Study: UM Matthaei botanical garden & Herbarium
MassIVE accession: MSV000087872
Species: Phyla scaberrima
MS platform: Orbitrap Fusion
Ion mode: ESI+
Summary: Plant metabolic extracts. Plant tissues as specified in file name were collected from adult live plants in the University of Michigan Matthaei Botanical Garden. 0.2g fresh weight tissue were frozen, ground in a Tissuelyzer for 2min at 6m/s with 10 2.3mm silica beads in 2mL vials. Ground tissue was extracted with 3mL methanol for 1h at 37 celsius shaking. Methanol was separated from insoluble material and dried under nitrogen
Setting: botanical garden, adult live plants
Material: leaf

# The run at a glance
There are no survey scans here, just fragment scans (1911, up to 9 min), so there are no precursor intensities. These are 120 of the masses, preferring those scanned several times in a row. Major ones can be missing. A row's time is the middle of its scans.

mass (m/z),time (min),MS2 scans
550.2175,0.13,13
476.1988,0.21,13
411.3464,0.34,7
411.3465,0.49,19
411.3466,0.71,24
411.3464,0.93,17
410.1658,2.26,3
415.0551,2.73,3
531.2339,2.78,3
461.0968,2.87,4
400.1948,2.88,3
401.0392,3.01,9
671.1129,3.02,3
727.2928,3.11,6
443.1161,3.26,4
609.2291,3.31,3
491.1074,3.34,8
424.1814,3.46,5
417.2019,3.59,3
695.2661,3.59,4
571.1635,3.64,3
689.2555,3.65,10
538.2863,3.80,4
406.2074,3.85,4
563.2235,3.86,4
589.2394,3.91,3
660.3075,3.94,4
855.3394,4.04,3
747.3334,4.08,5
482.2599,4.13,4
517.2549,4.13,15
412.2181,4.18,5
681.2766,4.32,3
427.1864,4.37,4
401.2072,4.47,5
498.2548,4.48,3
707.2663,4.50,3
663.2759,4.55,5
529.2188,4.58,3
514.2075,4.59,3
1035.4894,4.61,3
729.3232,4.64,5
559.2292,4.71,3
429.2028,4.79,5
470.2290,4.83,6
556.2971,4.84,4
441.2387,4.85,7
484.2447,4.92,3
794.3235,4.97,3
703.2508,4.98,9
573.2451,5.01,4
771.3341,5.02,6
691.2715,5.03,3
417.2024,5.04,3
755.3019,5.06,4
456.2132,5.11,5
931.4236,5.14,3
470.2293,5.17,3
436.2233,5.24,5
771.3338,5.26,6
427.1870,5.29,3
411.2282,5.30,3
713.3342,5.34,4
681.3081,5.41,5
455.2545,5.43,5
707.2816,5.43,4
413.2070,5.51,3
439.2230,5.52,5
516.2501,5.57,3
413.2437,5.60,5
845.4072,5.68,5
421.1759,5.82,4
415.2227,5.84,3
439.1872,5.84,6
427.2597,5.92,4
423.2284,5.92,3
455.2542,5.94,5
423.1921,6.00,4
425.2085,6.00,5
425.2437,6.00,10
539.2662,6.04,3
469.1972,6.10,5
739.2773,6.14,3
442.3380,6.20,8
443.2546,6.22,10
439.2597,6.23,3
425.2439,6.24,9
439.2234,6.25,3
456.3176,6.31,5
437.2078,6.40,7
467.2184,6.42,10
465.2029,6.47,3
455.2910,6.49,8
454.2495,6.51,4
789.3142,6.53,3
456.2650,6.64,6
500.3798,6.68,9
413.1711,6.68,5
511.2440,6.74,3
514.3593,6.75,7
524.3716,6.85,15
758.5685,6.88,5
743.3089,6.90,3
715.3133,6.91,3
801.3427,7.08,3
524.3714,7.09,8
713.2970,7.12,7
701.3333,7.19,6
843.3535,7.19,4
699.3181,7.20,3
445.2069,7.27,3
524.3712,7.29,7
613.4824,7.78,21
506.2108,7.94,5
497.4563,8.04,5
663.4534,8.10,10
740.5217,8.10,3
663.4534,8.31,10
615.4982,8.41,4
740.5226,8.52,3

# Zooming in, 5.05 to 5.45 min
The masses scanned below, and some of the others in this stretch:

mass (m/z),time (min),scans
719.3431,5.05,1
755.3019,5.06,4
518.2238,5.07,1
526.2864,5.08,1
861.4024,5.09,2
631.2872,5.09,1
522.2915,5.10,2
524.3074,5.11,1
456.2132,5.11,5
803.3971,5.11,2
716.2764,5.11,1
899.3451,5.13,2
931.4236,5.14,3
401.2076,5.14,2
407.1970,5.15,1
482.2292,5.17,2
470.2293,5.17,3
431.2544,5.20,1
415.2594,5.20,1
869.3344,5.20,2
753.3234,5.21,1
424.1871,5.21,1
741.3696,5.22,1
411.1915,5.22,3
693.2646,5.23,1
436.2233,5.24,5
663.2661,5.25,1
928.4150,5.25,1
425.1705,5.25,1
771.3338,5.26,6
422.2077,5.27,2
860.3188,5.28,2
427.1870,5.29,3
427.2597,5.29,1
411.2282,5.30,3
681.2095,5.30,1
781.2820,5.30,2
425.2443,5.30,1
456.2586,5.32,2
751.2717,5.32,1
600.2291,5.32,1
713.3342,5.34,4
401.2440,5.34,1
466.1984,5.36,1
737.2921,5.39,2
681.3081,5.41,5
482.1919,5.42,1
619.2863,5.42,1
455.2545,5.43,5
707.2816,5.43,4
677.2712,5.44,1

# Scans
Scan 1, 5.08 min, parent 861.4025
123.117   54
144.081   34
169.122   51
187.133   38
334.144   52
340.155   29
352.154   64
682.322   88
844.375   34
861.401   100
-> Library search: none. Formula: undetermined. Losses from the precursor: NH3 to 844.375. By mass alone: 169.122 C10H17O2+, 144.081 C10H10N+, 123.117 C9H15+.

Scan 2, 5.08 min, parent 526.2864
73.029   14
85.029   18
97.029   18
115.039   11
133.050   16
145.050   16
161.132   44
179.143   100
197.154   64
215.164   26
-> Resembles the [M+NH4]+ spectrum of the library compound (CC1CCC2(O1)C(C)(C)CC(OC1OC(COC3OCC(O)(CO)C3O)C(O)C(O)C1O)CC2(C)O, m/z 540.3015); the precursor differs by -CH2. Ion C23H44NO12+, neutral C23H40O12. Treat the relationship as a lead only.

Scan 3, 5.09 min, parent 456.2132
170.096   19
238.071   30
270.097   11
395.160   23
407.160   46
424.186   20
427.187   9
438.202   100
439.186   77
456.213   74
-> Ion C24H30N3O6+, likely [M+H]+ of C24H29N3O6; structure open. Estimated probability 0.86.

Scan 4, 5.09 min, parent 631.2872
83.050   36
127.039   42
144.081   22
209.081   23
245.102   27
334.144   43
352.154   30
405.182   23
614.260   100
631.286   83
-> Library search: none. Ranked ion formulas (unconfirmed): C32H43N2O11+, score 0.51. Top candidate: [M+NH4]+ of C32H39NO11. Losses from the precursor: NH3 to 614.260. By mass alone: 144.081 C10H10N+, 127.039 C6H7O3+.

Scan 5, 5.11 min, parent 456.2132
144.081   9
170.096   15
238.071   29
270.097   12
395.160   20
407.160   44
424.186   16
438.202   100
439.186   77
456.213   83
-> Ion C24H30N3O6+, likely [M+H]+ of C24H29N3O6; structure open. Estimated probability 0.86.

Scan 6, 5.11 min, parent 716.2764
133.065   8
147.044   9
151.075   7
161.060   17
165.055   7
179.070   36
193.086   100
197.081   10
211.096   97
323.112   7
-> Ion C32H46NO17+, likely [M+NH4]+ of C32H42O17; structure open. Estimated probability 0.99. Likely class: Prenol lipids.

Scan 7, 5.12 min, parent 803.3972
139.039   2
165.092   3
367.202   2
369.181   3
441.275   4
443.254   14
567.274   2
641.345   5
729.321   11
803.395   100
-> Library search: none. Formula: undetermined. Losses from the precursor: C6H10O5 to 641.345. By mass alone: 139.039 C7H7O3+.

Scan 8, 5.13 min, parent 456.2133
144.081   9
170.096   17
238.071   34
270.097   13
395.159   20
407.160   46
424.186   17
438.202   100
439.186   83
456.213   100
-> Ion C24H30N3O6+, likely [M+H]+ of C24H29N3O6; structure open. Estimated probability 0.86.

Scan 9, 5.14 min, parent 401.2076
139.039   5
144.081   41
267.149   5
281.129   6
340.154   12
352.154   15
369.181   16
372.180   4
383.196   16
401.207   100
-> Ion C22H29N2O5+, likely [M+H]+ of C22H28N2O5; structure open. Estimated probability 1.00.

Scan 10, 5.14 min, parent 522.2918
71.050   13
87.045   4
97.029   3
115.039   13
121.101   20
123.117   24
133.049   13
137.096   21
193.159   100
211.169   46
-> Ion C24H44NO11+, likely [M+NH4]+ of C24H40O11; structure open. Estimated probability 0.98.

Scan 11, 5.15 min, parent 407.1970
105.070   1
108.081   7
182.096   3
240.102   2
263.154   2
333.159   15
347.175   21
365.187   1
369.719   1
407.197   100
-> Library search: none. Ranked ion formulas (unconfirmed): C24H27N2O4+, score 0.58. Top candidate: [M+H]+ of C24H26N2O4. Losses from the precursor: C2H4O2 to 347.175. By mass alone: 108.081 C7H10N+, 105.070 C8H9+.

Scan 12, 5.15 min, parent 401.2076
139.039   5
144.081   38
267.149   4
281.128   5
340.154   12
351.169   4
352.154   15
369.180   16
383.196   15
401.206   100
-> Ion C22H29N2O5+, likely [M+H]+ of C22H28N2O5; structure open. Estimated probability 1.00.

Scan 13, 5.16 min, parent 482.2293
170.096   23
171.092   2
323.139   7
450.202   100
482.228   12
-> Ion C26H32N3O6+, likely [M+H]+ of C26H31N3O6; structure open. Estimated probability 0.89. Likely class: Indoles and derivatives.

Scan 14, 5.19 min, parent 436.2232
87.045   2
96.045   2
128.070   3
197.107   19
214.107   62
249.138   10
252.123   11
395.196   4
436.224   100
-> Tentative composition C25H30N3O4+. Estimated probability 0.54.

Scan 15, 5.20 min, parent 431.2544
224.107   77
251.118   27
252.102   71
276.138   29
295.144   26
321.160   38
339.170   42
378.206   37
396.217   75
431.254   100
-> Likely calcium adduct ion: CaC18H39N4O5+. Estimated probability 0.52.

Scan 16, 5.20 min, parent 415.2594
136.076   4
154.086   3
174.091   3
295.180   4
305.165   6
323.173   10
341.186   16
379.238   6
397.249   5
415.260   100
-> Ion C24H35N2O4+, likely [M+H]+ of C24H34N2O4; structure open. Estimated probability 0.88.

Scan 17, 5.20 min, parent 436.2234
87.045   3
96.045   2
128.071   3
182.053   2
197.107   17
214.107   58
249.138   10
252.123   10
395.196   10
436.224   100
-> Tentative composition C25H30N3O4+. Estimated probability 0.54.

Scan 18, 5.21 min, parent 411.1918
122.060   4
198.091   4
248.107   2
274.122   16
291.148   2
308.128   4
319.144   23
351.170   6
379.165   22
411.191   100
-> Ion C23H27N2O5+, likely [M+H]+ of C23H26N2O5; structure open. Estimated probability 0.99.

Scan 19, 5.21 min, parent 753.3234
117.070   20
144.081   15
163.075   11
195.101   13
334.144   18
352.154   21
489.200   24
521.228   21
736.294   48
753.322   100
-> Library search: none. Formula: undetermined. By mass alone: 144.081 C10H10N+, 117.070 C9H9+.

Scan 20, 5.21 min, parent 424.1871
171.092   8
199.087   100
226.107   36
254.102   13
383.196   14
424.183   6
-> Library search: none. Ranked ion formulas (unconfirmed): C23H26N3O5+, score 0.80. Top candidate: [M+H]+ of C23H25N3O5. By mass alone: 171.092 C11H11N2+.

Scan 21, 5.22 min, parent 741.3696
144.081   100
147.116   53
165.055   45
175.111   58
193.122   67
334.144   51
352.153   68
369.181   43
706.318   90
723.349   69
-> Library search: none. Formula: undetermined. By mass alone: 147.116 C11H15+, 144.081 C10H10N+.

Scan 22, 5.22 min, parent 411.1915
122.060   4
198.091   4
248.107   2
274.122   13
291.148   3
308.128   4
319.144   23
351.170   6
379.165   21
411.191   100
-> Ion C23H27N2O5+, likely [M+H]+ of C23H26N2O5; structure open. Estimated probability 0.99.

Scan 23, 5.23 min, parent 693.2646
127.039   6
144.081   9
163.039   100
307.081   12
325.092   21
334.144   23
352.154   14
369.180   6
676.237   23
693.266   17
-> Tentative composition C36H41N2O12+. This scan alone may not settle the call. Estimated probability 0.82.
Structure candidates for C36H40N2O12 [M+H]+, most likely first:
0.08 C=CC1C(OC2OC(COC(=O)C=Cc3ccc(O)c(OC)c3)C(O)C(O)C2O)OC=C(C(=O)O)C1CC1NCCc2c1[nH]c1ccccc21 (in silico)
0.03 C=CC1C(OC2OC(COC(=O)C=Cc3ccc(OC)c(O)c3)C(O)C(O)C2O)OC=C(C(=O)O)C1CC1NCCc2c1[nH]c1ccccc21 (in silico)
0.89 something else

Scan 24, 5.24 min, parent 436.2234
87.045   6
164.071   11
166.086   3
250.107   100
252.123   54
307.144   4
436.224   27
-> Composition C25H30N3O4+; not identified further. Estimated probability 0.96.

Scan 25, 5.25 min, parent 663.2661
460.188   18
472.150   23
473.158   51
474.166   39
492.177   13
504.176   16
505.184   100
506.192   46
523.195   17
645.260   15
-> Tentative composition C34H39N4O10+. Estimated probability 0.50.

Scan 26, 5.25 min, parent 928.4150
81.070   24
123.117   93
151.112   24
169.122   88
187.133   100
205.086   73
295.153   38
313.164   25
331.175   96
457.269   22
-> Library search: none. Formula: undetermined. By mass alone: 169.122 C10H17O2+, 151.112 C10H15O+, 123.117 C9H15+.

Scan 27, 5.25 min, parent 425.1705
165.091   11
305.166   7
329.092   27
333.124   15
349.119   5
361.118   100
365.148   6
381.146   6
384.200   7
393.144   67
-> Ion C23H25N2O6+, likely [M+H]+ of C23H24N2O6; structure open. Estimated probability 0.80.

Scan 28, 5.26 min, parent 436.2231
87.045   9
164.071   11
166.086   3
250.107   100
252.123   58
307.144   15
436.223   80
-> Composition C25H30N3O4+; not identified further. Estimated probability 0.96.

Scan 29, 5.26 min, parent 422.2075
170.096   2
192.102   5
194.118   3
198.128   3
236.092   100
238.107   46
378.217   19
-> Ion C24H28N3O4+, likely [M+H]+ of C24H27N3O4; structure open. Estimated probability 0.74.

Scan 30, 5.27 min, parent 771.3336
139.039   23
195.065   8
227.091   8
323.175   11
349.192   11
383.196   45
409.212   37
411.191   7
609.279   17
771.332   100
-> Tentative composition C39H51N2O14+. Estimated probability 0.59.

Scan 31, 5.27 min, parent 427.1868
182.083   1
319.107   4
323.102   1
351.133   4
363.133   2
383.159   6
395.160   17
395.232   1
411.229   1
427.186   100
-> Tentative composition C23H27N2O6+. This scan alone may not settle the call. Estimated probability 0.78.

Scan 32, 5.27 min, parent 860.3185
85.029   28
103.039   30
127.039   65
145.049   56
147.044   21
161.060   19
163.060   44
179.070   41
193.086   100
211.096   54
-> Ion C38H54NO21+, likely [M+NH4]+ of C38H50O21; structure open. Estimated probability 0.99.

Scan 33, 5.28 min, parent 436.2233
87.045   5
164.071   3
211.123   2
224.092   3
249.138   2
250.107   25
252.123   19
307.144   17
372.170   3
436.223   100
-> Composition C25H30N3O4+; not identified further. Estimated probability 0.96.

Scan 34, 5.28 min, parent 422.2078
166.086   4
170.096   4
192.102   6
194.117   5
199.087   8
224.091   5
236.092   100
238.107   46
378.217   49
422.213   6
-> Ion C24H28N3O4+, likely [M+H]+ of C24H27N3O4; structure open. Estimated probability 0.74.

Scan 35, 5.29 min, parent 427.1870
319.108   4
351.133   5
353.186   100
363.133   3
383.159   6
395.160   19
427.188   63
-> Tentative composition C23H27N2O6+. This scan alone may not settle the call. Estimated probability 0.72.

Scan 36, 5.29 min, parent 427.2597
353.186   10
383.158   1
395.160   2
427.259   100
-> Tentative composition C25H35N2O4+. Another ion of the same compound would help confirm this. Estimated probability 0.60.

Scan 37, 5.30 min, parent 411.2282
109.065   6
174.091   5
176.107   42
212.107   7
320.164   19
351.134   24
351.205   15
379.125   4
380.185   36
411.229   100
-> Ion C24H31N2O4+, likely [M+H]+ of C24H30N2O4; structure open. Estimated probability 0.95.

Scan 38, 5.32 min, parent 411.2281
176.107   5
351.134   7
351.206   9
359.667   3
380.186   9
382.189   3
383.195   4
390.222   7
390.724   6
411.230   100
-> Composition C24H31N2O4+; not identified further. This scan alone may not settle the call.

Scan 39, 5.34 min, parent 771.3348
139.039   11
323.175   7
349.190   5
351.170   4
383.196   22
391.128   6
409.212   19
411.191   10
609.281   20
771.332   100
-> Tentative composition C39H51N2O14+. Estimated probability 0.59.

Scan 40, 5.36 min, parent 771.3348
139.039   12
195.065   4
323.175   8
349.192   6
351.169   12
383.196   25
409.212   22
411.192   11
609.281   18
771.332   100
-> Tentative composition C39H51N2O14+. Estimated probability 0.59.

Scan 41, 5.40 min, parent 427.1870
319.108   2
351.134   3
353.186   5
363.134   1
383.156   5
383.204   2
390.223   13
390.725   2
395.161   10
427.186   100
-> Tentative composition C23H27N2O6+. This scan alone may not settle the call.

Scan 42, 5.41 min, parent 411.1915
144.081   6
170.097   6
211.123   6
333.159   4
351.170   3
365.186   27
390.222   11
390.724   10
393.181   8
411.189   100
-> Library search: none. Formula: undetermined. Losses from the precursor: H2O to 393.181, CH2O2 to 365.186, C2H4O2 to 351.170. By mass alone: 170.097 C12H12N+, 144.081 C10H10N+.

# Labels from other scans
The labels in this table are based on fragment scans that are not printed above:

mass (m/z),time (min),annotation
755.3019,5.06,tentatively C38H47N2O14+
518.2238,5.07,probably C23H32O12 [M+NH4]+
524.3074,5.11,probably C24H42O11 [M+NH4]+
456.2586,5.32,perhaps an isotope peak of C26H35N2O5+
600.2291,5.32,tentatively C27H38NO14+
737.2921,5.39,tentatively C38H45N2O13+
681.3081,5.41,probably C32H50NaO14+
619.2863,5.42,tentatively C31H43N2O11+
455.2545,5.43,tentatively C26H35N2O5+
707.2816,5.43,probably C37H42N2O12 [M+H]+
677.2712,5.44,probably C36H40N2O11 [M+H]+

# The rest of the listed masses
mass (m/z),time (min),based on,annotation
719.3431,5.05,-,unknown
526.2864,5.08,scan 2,probably C23H40O12 [M+NH4]+
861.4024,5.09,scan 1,unknown
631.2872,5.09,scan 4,unknown
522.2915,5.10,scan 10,probably C24H40O11 [M+NH4]+
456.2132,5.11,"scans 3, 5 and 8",probably C24H29N3O6 [M+H]+
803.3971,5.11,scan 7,unknown
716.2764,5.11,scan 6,probably C32H42O17 [M+NH4]+
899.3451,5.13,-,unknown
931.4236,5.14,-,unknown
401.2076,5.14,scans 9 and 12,probably C22H28N2O5 [M+H]+
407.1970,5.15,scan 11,unknown
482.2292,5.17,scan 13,probably C26H31N3O6 [M+H]+
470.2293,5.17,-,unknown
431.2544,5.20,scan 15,probably a calcium adduct ion
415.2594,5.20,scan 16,probably C24H34N2O4 [M+H]+
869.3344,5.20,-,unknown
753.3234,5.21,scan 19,unknown
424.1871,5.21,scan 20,unknown
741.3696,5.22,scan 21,unknown
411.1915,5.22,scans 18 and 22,probably C23H26N2O5 [M+H]+
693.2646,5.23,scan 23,tentatively C36H41N2O12+
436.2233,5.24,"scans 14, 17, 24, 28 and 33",tentatively C25H30N3O4+
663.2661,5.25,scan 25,tentatively C34H39N4O10+
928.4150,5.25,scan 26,unknown
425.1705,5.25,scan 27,probably C23H24N2O6 [M+H]+
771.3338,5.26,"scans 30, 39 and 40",tentatively C39H51N2O14+
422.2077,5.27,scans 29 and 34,probably C24H27N3O4 [M+H]+
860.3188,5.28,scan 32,probably C38H50O21 [M+NH4]+
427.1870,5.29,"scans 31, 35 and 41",tentatively C23H27N2O6+
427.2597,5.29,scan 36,tentatively C25H35N2O4+
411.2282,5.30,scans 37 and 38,probably C24H30N2O4 [M+H]+
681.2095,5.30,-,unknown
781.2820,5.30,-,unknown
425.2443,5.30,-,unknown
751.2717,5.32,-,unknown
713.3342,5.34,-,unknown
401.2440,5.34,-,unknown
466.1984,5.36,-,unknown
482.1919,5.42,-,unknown